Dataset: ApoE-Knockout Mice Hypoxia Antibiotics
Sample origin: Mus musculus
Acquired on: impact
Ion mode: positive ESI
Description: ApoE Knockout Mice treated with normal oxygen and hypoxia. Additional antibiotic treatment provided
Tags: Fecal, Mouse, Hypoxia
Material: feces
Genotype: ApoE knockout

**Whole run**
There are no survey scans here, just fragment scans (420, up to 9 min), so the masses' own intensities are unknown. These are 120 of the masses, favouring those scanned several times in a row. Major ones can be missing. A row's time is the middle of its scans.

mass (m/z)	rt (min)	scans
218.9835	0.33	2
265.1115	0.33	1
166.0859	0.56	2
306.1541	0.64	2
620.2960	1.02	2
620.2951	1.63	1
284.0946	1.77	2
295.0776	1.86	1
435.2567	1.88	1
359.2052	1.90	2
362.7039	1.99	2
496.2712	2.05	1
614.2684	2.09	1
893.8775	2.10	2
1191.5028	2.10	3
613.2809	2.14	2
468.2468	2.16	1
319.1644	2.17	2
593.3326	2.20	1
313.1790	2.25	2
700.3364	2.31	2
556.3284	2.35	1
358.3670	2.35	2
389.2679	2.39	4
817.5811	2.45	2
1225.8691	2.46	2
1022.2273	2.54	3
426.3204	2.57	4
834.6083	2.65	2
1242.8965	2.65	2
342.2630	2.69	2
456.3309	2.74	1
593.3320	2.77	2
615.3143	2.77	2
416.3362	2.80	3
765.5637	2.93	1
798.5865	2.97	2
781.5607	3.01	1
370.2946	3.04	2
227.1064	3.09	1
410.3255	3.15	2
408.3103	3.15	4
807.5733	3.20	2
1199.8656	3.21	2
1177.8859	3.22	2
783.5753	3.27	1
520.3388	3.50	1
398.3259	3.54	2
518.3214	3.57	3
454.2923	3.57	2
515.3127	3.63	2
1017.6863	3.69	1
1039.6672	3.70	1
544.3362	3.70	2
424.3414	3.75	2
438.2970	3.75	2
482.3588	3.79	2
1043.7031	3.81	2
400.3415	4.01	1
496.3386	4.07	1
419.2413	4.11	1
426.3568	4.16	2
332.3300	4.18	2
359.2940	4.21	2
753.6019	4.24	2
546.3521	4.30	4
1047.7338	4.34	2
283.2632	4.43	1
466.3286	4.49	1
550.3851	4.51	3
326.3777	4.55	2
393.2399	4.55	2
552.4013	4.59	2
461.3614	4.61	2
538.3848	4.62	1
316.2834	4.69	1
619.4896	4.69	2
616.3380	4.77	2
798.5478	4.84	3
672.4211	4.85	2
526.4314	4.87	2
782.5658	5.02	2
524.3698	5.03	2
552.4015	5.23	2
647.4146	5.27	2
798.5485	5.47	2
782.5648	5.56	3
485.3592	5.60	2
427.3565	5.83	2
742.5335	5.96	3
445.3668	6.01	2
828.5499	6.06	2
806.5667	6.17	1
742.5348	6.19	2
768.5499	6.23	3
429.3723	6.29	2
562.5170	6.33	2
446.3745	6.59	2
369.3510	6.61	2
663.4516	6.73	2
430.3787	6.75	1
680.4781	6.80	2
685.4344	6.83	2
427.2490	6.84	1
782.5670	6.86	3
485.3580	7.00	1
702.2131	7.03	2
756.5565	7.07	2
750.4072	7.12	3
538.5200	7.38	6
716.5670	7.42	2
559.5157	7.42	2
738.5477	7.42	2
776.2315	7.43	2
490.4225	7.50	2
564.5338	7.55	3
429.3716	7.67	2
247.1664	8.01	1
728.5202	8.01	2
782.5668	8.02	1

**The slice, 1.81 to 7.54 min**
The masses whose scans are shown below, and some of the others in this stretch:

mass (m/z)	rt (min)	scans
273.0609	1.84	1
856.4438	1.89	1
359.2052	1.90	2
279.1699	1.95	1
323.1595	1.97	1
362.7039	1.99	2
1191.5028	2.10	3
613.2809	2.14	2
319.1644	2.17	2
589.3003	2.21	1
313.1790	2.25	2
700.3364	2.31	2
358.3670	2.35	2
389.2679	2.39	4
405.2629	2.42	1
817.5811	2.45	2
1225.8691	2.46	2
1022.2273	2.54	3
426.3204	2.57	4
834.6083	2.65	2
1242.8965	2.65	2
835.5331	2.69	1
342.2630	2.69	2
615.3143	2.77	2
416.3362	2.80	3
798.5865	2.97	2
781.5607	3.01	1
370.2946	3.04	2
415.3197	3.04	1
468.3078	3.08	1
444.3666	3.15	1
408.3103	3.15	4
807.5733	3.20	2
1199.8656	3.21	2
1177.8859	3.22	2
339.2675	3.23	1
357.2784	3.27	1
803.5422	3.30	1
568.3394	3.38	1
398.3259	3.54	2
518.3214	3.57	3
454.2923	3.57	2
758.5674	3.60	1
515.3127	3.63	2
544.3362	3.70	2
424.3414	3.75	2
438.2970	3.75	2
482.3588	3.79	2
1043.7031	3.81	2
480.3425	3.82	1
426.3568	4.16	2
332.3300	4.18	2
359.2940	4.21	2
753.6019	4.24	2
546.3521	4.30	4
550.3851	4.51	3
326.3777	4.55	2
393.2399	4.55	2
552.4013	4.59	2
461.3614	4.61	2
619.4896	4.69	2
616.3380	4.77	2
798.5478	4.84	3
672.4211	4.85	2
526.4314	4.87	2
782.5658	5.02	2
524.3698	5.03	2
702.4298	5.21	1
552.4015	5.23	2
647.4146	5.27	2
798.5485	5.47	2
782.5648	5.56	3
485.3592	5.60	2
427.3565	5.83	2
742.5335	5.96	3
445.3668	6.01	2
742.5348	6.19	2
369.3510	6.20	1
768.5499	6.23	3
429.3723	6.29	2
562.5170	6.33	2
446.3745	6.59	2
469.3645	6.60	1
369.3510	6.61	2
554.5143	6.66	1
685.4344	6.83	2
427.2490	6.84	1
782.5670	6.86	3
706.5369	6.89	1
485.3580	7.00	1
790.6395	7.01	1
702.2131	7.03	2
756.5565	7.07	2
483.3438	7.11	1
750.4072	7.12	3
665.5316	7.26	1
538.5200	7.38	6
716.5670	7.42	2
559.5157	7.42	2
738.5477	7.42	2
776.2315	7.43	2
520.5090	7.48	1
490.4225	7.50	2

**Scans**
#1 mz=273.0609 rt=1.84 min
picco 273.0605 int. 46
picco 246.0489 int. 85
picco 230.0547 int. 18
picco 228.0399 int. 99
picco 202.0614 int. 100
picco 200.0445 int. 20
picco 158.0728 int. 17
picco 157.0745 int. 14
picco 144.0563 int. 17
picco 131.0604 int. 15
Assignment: Likely formula C12H8N4O4 ([M+H]+, ion C12H9N4O4+).
Annotated peaks:
  m/z 131.0604 C8H7N2+ (C4H2N2O4 lost)
  m/z 144.0563 C10H8O+•
  m/z 157.0745 C10H9N2+ (C2N2O4 lost)
  m/z 200.0445 C10H6N3O2+ (C2H3NO2 lost)
  m/z 228.0399 C11H6N3O3+ (CH3NO lost)
  m/z 230.0547 C11H8N3O3+ (HNCO lost)
  m/z 246.0489 C11H8N3O4+ (HCN lost)
  m/z 273.0605 C12H9N4O4+ precursor
Candidates for C12H8N4O4 [M+H]+, with the chance of each:
  7-methyl-2,4-dioxo-1H-benzo[g]pteridine-8-carboxylic acid, Cc1cc2nc3c(=O)[nH]c(=O)[nH]c3nc2cc1C(=O)O: 0.15
  5-methyl-[1,3]benzodioxolo[5,6-g]pteridine-7,9-dione, Cn1c2nc(=O)[nH]c(=O)c-2nc2cc3c(cc21)OCO3: 0.09
  N#Cc1cnn(-c2cc(C(=O)O)cc(C(=O)O)c2)c1N: 0.08
  O=C(O)c1ccc2nc(-n3cc(C(=O)O)cn3)[nH]c2c1: 0.03
  other: 0.65

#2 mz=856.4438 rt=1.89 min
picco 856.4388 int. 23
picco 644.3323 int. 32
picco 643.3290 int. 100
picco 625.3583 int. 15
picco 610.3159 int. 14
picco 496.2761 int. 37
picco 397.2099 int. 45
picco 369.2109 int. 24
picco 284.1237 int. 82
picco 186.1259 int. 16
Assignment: Likely formula C37H61N9O14 ([M+H]+, ion C37H62N9O14+).
Annotated peaks:
  m/z 397.2099 C23H29N2O4+
  m/z 856.4388 C37H62N9O14+ precursor
Candidates for C37H61N9O14 [M+H]+, with the chance of each:
  CCC(C)C(NC(=O)C(CCC(=O)O)NC(=O)CNC(=O)C1CCCN1C(=O)C(NC(=O)C(N)CC(N)=O)C(C)C)C(=O)NC(C(=O)NC(CCC(=O)O)C(=O)O)C(C)C (in silico): 0.07
  CC(C)CC(NC(=O)C(CCC(=O)O)NC(=O)CNC(=O)C1CCCN1C(=O)C(NC(=O)C(N)CC(N)=O)C(C)C)C(=O)NC(C(=O)NC(CCC(=O)O)C(=O)O)C(C)C (in silico): 0.04
  other: 0.89

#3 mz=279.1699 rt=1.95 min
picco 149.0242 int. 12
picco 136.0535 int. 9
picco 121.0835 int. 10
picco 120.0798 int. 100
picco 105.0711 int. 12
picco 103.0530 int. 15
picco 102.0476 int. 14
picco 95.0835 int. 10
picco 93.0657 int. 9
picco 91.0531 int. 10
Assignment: Likely formula C15H22N2O3 ([M+H]+, ion C15H23N2O3+).
Annotated peaks:
  m/z 91.0531 C7H7+ (C8H16N2O3 lost)
  m/z 93.0657 C2H9N2O2+ (C13H14O lost)
  m/z 103.0530 C8H7+ (C7H16N2O3 lost)
  m/z 120.0798 C8H10N+ (C7H13NO3 lost)

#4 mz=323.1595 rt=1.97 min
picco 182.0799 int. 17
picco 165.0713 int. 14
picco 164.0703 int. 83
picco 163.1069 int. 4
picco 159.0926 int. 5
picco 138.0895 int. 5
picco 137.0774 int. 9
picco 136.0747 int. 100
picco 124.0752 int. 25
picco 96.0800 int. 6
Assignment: Ion formula C16H23N2O5+; adduct and structure open.
Annotated peaks:
  m/z 96.0800 C6H10N+
  m/z 124.0752 C7H10NO+ (C9H13NO4 lost)
  m/z 136.0747 C8H10NO+ (C8H13NO4 lost)
  m/z 163.1069 C6H15N2O3+ (C10H8O2 lost)
  m/z 164.0703 C9H10NO2+ (C7H13NO3 lost)
  m/z 182.0799 C9H12NO3+ (C7H11NO2 lost)

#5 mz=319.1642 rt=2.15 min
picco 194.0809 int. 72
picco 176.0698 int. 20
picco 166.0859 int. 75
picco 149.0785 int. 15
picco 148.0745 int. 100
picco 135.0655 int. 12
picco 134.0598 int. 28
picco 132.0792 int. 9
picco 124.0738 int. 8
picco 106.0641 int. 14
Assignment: Likely formula C17H22N2O4 ([M+H]+, ion C17H23N2O4+).
Annotated peaks:
  m/z 106.0641 C7H8N+
  m/z 132.0792 C9H10N+ (C8H13NO4 lost)
  m/z 134.0598 C8H8NO+ (C9H15NO3 lost)
  m/z 148.0745 C9H10NO+ (C8H13NO3 lost)
  m/z 166.0859 C9H12NO2+ (C8H11NO2 lost)
  m/z 176.0698 C10H10NO2+ (C7H13NO2 lost)
  m/z 194.0809 C10H12NO3+ (C7H11NO lost)

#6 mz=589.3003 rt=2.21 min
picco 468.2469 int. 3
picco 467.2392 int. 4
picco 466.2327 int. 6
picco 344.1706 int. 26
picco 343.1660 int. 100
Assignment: [M+H]+ of C33H40N4O6; best candidate, uncertain: C=CC1=C(C)C(CC2=NC(=Cc3[nH]c(CC4NC(=O)C(C)=C4CC)c(C)c3CCC(=O)O)C(CCC(=O)O)=C2C)NC1=O.
Annotated peaks:
  m/z 343.1660 C22H21N3O+•
  m/z 466.2327 C26H32N3O5+ (C7H9NO lost)
Candidates for C33H40N4O6 [M+H]+, with the chance of each:
  C=CC1=C(C)C(CC2=NC(=Cc3[nH]c(CC4NC(=O)C(C)=C4CC)c(C)c3CCC(=O)O)C(CCC(=O)O)=C2C)NC1=O: 0.55
  other: 0.45

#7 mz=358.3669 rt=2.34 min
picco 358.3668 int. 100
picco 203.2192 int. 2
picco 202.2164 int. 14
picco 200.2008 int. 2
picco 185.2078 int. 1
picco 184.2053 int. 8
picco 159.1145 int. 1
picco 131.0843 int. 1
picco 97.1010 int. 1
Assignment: Ion formula C22H48NO2+; adduct and structure open.
Annotated peaks:
  m/z 97.1010 C7H13+
  m/z 184.2053 C12H26N+ (C10H22O2 lost)
  m/z 200.2008 C12H26NO+ (C10H22O lost)
  m/z 202.2164 C12H28NO+ (C10H20O lost)
  m/z 358.3668 C22H48NO2+ precursor
Candidates for C22H48NO2 [M]+, with the chance of each:
  C[N+](C)(CCCCCCCCCCO)CCCCCCCCCCO (in silico): 0.12
  CCCCCCCCC(O)C[N+](C)(C)CC(O)CCCCCCCC (in silico): 0.04
  other: 0.84

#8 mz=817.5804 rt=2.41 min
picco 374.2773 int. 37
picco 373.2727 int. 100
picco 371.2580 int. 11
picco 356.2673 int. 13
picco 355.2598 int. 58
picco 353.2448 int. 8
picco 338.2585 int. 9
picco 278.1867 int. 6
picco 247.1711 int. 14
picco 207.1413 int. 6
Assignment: Ion formula C48H81O10+; adduct and structure open. A better scan would help confirm this.

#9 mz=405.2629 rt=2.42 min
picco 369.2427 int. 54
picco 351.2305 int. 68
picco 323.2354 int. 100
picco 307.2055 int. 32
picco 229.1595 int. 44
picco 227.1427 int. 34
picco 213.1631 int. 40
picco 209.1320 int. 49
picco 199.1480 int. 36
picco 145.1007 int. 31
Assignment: Likely formula C24H36O5 ([M+H]+, ion C24H37O5+). Class: Steroids and steroid derivatives.
Annotated peaks:
  m/z 145.1007 C11H13+
  m/z 199.1480 C15H19+
  m/z 209.1320 C16H17+
  m/z 213.1631 C16H21+ (C8H16O5 lost)
  m/z 227.1427 C16H19O+ (C8H18O4 lost)
  m/z 307.2055 C22H27O+
  m/z 323.2354 C23H31O+
  m/z 351.2305 C24H31O2+ (3 H2O lost)
Candidates for C24H36O5 [M+H]+, with the chance of each:
  7beta-hydroxy-3,12-dioxo-5beta-cholan-24-oate, CC(CCC(=O)O)C1CCC2C3C(O)CC4CC(=O)CCC4(C)C3CC(=O)C12C: 0.10
  other: 0.90

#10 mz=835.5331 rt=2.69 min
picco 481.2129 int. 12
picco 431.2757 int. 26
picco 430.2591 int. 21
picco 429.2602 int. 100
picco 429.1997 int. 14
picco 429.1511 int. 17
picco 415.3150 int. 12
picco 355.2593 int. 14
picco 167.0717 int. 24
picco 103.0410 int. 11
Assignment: Tentative composition C48H76NaO10+. A better scan would help confirm this.
Annotated peaks:
  m/z 355.2593 C22H36NaO2+
  m/z 415.3150 C25H44NaO3+

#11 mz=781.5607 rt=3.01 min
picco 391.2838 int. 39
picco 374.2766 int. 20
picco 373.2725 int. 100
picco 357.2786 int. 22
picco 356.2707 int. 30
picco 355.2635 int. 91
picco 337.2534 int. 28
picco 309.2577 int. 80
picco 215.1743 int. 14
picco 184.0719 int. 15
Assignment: Ion formula C48H77O8+; adduct and structure open. A better scan would help confirm this.

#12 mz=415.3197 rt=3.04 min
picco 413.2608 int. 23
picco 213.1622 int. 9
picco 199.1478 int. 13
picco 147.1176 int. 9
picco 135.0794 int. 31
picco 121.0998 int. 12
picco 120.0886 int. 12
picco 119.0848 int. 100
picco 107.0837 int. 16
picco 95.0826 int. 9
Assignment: Ion formula C27H43O3+; adduct and structure open.
Annotated peaks:
  m/z 119.0848 C9H11+
  m/z 121.0998 C9H13+
  m/z 135.0794 C9H11O+
  m/z 199.1478 C15H19+
  m/z 213.1622 C16H21+

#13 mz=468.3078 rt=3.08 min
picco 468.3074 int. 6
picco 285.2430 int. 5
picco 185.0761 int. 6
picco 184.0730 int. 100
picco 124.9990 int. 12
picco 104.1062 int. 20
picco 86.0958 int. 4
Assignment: Level 3: LPC 14:0 | C22H46NO7P | [M+H]+.
Annotated peaks:
  m/z 104.1062 C5H14NO+
  m/z 124.9990 C2H6O4P+
  m/z 184.0730 C5H15NO4P+
  m/z 468.3074 C22H47NO7P+ precursor

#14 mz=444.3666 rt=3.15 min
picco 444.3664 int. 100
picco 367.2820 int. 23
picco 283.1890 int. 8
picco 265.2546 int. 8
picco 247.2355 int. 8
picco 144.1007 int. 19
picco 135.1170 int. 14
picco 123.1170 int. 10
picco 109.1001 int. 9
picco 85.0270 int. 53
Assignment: Lipid: CAR 18:0;O (C25H49NO5, [M+H]+).
Annotated peaks:
  m/z 109.1001 C8H13+
  m/z 123.1170 C9H15+
  m/z 135.1170 C10H15+
  m/z 144.1007 C7H14NO2+
  m/z 367.2820 C22H39O4+
  m/z 444.3664 C25H50NO5+ precursor

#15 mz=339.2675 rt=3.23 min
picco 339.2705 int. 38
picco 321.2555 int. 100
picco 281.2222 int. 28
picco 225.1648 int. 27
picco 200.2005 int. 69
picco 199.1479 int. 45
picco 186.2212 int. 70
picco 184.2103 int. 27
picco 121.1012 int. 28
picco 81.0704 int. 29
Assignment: Tentative composition C24H35O+. May be an in-source fragment. Much of the strong signal is not assigned to this ion.

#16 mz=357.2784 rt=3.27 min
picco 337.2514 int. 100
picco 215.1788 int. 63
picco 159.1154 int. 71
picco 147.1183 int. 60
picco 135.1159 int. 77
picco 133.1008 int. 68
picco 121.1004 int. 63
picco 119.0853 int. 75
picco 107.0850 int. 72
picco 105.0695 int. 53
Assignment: Ion formula C24H37O2+; adduct and structure open. May be an in-source fragment.
Annotated peaks:
  m/z 105.0695 C8H9+
  m/z 107.0850 C8H11+
  m/z 119.0853 C9H11+
  m/z 121.1004 C9H13+
  m/z 133.1008 C10H13+
  m/z 135.1159 C10H15+
  m/z 159.1154 C12H15+ (C12H22O2 lost)
  m/z 215.1788 C16H23+ (C8H14O2 lost)

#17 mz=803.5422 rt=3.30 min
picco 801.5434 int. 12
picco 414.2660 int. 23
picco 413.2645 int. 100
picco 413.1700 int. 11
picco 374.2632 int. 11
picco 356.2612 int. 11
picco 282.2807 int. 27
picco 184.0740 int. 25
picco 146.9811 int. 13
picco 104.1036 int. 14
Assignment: Tentative composition C48H76NaO8+.

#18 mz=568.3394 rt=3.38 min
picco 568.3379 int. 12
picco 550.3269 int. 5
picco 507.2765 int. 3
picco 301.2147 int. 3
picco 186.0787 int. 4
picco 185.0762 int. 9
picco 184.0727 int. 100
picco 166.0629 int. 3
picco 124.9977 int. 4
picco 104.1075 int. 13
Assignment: Lipid: LPC 22:6 (C30H50NO7P, [M+H]+). Double-bond position and branching are not determined.
Annotated peaks:
  m/z 104.1075 C5H14NO+
  m/z 184.0727 C5H15NO4P+
  m/z 550.3269 C30H49NO6P+ (H2O lost)
  m/z 568.3379 C30H51NO7P+ precursor

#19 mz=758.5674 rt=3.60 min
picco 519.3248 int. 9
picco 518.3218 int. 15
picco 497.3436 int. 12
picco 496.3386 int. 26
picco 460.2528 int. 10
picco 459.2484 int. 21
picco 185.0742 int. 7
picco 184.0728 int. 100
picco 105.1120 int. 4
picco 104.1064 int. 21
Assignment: phosphatidylcholine; PC 34:2; C42H80NO8P; [M+H]+. Sum composition; the individual chains are not resolved.
Annotated peaks:
  m/z 104.1064 C5H14NO+
  m/z 184.0728 C5H15NO4P+
  m/z 459.2484 C23H40O7P+
  m/z 496.3386 C24H51NO7P+
  m/z 518.3218 C26H49NO7P+

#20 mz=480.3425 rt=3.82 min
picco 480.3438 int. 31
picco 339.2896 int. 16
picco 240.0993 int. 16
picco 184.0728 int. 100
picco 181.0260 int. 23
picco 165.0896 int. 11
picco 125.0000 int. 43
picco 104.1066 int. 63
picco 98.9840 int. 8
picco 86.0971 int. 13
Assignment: Likely formula C24H50NO6P ([M+H]+, ion C24H51NO6P+). Class: Glycerophospholipids.
Annotated peaks:
  m/z 98.9840 H4O4P+
  m/z 104.1066 C5H14NO+
  m/z 125.0000 C2H6O4P+
  m/z 165.0896 C10H13O2+
  m/z 181.0260 C5H10O5P+
  m/z 184.0728 C5H15NO4P+
  m/z 240.0993 C8H19NO5P+
  m/z 480.3438 C24H51NO6P+ precursor

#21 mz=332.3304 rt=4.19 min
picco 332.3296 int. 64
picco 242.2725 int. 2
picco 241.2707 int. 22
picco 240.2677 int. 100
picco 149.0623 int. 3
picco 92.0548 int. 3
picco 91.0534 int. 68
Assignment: Ion formula C23H42N+; adduct and structure open.
Annotated peaks:
  m/z 91.0534 C7H7+
  m/z 240.2677 C16H34N+ (C7H8 lost)
  m/z 332.3296 C23H42N+ precursor

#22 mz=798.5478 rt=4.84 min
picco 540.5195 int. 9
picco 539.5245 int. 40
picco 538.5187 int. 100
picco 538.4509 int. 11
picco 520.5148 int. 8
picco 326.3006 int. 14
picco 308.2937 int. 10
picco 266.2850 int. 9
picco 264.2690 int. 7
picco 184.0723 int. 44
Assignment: Likely the lipid PI-Cer 34:0;O3 (C40H80NO12P, [M+H]+).
Annotated peaks:
  m/z 184.0723 C5H15NO4P+
  m/z 308.2937 C20H38NO+
  m/z 538.5187 C34H68NO3+

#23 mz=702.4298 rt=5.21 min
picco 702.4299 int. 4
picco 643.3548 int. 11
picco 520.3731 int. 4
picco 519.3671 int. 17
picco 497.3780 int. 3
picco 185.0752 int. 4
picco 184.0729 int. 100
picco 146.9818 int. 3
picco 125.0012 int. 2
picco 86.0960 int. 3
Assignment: Ion formula C34H66NNaO10P+; adduct and structure open. Class: Glycerophospholipids.
Annotated peaks:
  m/z 519.3671 C31H51O6+
  m/z 643.3548 C31H57NaO10P+ (C3H9N lost)
  m/z 702.4299 C34H66NNaO10P+ precursor

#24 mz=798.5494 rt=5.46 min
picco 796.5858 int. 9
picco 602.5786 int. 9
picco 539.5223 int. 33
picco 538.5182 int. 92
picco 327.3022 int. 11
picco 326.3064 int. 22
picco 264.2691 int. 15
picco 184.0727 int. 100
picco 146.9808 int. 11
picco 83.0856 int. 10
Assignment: Tentatively the lipid PI-Cer 34:0;O3 (C40H80NO12P, [M+H]+).
Annotated peaks:
  m/z 83.0856 C6H11+
  m/z 184.0727 C5H15NO4P+
  m/z 327.3022 C24H39+
  m/z 538.5182 C34H68NO3+

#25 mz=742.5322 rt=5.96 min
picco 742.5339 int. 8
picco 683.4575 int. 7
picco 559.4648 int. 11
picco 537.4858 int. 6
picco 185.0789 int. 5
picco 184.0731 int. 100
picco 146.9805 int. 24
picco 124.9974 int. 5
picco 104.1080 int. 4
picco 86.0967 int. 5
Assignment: Tentative composition C39H78NNaO8P+.
Annotated peaks:
  m/z 86.0967 C5H12N+
  m/z 146.9805 C2H5NaO4P+
  m/z 537.4858 C34H65O4+
  m/z 683.4575 C36H69NaO8P+ (C3H9N lost)
  m/z 742.5339 C39H78NNaO8P+ precursor

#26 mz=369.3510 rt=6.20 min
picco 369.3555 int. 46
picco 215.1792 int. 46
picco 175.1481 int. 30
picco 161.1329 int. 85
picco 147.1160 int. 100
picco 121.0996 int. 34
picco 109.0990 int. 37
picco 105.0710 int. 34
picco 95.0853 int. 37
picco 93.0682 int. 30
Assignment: Ion formula C27H45+; adduct and structure open.

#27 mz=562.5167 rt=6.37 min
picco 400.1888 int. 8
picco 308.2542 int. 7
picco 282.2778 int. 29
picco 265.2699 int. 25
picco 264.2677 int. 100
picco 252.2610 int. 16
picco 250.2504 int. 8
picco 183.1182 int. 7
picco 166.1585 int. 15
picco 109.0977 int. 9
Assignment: The fragments point to ceramide: Cer 18:1;O2/18:2, C36H67NO3, [M+H]+. Double-bond positions are not determined.
Annotated peaks:
  m/z 166.1585 C11H20N+
  m/z 264.2677 C18H34N+
  m/z 282.2778 C18H36NO+

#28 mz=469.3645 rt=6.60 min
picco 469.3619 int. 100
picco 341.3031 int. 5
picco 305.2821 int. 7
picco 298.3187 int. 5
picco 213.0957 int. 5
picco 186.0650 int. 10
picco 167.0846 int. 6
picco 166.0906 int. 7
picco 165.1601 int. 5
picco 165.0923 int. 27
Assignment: Ion formula C29H50NaO3+; adduct and structure open. This ion alone may not settle the call.

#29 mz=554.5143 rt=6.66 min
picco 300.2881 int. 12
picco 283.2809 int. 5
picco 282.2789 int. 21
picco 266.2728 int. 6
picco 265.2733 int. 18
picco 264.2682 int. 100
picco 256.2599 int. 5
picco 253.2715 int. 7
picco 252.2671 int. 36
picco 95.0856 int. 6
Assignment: Likely formula C34H67NO4 ([M+H]+, ion C34H68NO4+).
Annotated peaks:
  m/z 95.0856 C7H11+
  m/z 252.2671 C17H34N+
  m/z 264.2682 C18H34N+
  m/z 282.2789 C18H36NO+
  m/z 300.2881 C18H38NO2+

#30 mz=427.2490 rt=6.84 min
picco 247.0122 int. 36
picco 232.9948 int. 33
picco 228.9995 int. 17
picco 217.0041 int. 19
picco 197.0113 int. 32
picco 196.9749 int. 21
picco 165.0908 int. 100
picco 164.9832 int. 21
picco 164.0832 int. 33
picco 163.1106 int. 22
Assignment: Low-mass fragments fit 165.0908 C10H13O2+.

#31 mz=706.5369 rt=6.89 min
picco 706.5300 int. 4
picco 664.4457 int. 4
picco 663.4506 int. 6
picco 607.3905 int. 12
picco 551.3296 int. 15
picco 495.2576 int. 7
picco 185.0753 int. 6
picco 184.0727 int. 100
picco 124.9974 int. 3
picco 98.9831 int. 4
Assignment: Lipid: PC 30:0 (C38H76NO8P, [M+H]+).
Annotated peaks:
  m/z 184.0727 C5H15NO4P+
  m/z 706.5300 C38H77NO8P+ precursor

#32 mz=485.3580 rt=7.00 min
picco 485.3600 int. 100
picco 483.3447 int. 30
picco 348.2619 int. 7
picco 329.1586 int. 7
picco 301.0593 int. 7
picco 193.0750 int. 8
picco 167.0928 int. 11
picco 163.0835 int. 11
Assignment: Tentative composition C29H50NaO4+. This ion alone may not settle the call.

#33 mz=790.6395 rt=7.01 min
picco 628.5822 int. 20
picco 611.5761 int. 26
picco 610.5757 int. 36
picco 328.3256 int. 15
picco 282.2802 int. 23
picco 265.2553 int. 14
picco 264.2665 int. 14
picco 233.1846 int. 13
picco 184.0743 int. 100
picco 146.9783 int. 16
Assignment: Precursor loses C6H12O6 to 610.5757.

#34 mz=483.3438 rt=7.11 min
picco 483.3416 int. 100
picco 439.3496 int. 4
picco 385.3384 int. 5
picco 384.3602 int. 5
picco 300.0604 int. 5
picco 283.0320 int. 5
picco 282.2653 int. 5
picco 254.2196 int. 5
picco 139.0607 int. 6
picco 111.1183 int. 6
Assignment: Tentative composition C29H48NaO4+. This ion alone may not settle the call.

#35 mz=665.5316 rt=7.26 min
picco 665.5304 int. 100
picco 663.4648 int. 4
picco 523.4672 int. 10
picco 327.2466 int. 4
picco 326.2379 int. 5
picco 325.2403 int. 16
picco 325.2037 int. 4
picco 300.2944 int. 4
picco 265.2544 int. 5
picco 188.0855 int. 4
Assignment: Tentative composition C38H74NaO7+. This spectrum alone may not be enough to confirm it.

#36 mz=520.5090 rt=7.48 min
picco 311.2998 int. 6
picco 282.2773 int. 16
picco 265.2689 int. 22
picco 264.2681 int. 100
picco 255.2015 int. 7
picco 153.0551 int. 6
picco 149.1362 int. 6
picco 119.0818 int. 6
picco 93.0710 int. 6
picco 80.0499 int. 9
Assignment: Level 3: Cer 18:1;O2/16:0 | C34H67NO3 | [M+H-H2O]+. Double-bond positions are not determined.
Annotated peaks:
  m/z 80.0499 C5H6N+
  m/z 264.2681 C18H34N+
  m/z 282.2773 C18H36NO+

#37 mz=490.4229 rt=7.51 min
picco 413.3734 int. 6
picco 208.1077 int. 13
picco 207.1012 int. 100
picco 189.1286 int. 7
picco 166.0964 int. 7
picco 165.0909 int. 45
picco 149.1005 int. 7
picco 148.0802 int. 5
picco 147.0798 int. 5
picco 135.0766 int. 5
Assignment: Likely alpha-TOCHOPHERYL ACETATE, CC(=O)Oc1c(C)c(C)c2c(c1C)CCC(C)(CCCC(C)CCCC(C)CCCC(C)C)O2 or a close isomer (C31H52O3, [M+NH4]+). A better scan would help confirm this.
Annotated peaks:
  m/z 147.0798 C10H11O+
  m/z 165.0909 C10H13O2+
  m/z 207.1012 C12H15O3+
  m/z 208.1077 C12H16O3+•
Candidates for C31H52O3 [M+NH4]+, with the chance of each:
  alpha-TOCHOPHERYL ACETATE, CC(=O)Oc1c(C)c(C)c2c(c1C)CCC(C)(CCCC(C)CCCC(C)CCCC(C)C)O2: 0.20
  CC(=O)Oc1c(C)c(C)c2c(c1C)CCC(C)(CCCCC(C)CCCC(C)CCC(C)C)O2: 0.08
  CCCCCCCCCCCCCCCCC1(C)CCc2c(C)c(OC(C)=O)c(C)c(C)c2O1: 0.08
  CCC(CCCC(C)CCCC(C)C)CCC1(C)CCc2c(C)c(OC(C)=O)c(C)c(C)c2O1: 0.05
  CCC(C)CCCC(C)CCCC(C)CCC1(C)CCc2c(C)c(OC(C)=O)c(C)c(C)c2O1: 0.04
  other: 0.55

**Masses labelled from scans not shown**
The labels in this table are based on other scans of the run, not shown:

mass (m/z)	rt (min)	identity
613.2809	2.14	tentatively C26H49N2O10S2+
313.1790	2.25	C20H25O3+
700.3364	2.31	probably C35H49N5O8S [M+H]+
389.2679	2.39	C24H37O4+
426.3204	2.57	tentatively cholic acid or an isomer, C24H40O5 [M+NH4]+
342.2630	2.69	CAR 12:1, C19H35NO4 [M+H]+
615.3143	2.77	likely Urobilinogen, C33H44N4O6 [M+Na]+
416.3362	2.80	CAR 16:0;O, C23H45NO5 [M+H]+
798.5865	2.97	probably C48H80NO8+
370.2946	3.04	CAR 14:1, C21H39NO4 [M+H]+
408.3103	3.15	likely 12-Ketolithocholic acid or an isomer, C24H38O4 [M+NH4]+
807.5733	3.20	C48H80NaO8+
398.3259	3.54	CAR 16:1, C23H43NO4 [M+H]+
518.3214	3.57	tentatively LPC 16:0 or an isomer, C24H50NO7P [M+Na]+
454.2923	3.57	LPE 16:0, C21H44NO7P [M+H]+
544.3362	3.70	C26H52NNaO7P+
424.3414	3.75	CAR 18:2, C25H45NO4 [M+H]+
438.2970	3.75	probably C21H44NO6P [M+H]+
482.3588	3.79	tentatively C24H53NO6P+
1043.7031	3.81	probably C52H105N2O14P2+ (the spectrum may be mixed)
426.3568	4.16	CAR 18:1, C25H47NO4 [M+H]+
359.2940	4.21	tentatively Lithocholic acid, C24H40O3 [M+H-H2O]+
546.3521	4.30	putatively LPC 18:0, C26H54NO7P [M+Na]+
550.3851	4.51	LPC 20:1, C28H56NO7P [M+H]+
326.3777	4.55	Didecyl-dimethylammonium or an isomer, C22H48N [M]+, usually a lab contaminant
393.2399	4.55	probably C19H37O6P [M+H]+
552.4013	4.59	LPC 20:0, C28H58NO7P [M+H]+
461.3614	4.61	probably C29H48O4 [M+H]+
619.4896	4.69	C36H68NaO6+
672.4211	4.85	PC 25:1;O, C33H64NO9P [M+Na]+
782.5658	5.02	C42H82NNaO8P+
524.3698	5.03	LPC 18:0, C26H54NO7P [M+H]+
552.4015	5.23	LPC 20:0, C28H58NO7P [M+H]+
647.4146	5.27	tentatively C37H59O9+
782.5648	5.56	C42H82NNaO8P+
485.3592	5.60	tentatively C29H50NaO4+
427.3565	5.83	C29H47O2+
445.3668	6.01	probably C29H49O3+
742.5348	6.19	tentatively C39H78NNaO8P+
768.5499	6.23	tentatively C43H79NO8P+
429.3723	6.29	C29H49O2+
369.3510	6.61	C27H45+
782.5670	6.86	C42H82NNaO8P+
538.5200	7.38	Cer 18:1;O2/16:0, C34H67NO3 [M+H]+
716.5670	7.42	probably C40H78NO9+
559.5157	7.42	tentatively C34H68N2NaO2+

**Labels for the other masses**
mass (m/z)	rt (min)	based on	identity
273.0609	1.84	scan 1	probably C12H8N4O4 [M+H]+
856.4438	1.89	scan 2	probably C37H61N9O14 [M+H]+
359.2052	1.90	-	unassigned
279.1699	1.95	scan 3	probably C15H22N2O3 [M+H]+
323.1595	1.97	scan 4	C16H23N2O5+
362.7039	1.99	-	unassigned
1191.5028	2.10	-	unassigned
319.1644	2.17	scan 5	probably C17H22N2O4 [M+H]+
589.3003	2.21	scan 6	tentatively C=CC1=C(C)C(CC2=NC(=Cc3[nH]c(CC4NC(=O)C(C)=C4CC)c(C)c3CCC(=O)O)C(CCC(=O)O)=C2C)NC1=O, C33H40N4O6 [M+H]+
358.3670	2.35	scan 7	C22H48NO2+
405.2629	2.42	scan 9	probably C24H36O5 [M+H]+
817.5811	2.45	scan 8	probably C48H81O10+
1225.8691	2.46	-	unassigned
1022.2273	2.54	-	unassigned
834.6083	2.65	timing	probably [2M+NH4]+ of the molecule that gives 426.3204 (tentatively cholic acid or an isomer)
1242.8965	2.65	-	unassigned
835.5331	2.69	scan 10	tentatively C48H76NaO10+
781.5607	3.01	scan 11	probably C48H77O8+
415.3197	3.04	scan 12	C27H43O3+
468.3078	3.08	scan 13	LPC 14:0, C22H46NO7P [M+H]+
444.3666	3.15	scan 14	CAR 18:0;O, C25H49NO5 [M+H]+
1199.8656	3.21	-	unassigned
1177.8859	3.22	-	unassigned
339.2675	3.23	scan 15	tentatively C24H35O+ (the spectrum may be mixed)
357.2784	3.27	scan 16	C24H37O2+
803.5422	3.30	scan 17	tentatively C48H76NaO8+
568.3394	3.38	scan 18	LPC 22:6, C30H50NO7P [M+H]+
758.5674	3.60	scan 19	PC 34:2, C42H80NO8P [M+H]+
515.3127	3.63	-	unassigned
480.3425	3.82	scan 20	probably C24H50NO6P [M+H]+
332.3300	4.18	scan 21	C23H42N+
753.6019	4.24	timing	probably [2M+H]+ of the molecule that gives 359.2940 (tentatively Lithocholic acid)
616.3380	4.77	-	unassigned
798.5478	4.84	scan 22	likely PI-Cer 34:0;O3, C40H80NO12P [M+H]+
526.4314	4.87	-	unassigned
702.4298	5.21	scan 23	C34H66NNaO10P+
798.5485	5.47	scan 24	tentatively PI-Cer 34:0;O3, C40H80NO12P [M+H]+
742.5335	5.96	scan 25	tentatively C39H78NNaO8P+
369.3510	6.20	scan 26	probably C27H45+
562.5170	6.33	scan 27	Cer 18:1;O2/18:2, C36H67NO3 [M+H]+
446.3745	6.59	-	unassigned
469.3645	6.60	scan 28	probably C29H50NaO3+
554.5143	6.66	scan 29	probably C34H67NO4 [M+H]+
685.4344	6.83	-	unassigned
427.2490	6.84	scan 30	unassigned
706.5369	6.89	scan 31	PC 30:0, C38H76NO8P [M+H]+
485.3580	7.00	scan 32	tentatively C29H50NaO4+
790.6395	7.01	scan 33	unassigned
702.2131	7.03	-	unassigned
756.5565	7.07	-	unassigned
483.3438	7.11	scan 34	tentatively C29H48NaO4+
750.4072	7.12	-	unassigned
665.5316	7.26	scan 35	tentatively C38H74NaO7+
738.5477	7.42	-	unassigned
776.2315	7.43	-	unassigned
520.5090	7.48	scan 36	Cer 18:1;O2/16:0, C34H67NO3 [M+H-H2O]+
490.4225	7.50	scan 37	likely alpha-TOCHOPHERYL ACETATE or an isomer, C31H52O3 [M+NH4]+

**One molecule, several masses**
- At 2.57 min, 2 masses probably come from one molecule, tentatively cholic acid or an isomer (C24H40O5): 426.3204 [M+NH4]+ and 834.6083 [2M+NH4]+.
- At 4.21 min, 2 masses probably come from one molecule, tentatively Lithocholic acid (C24H40O3): 359.2940 [M+H-H2O]+ and 753.6019 [2M+H]+.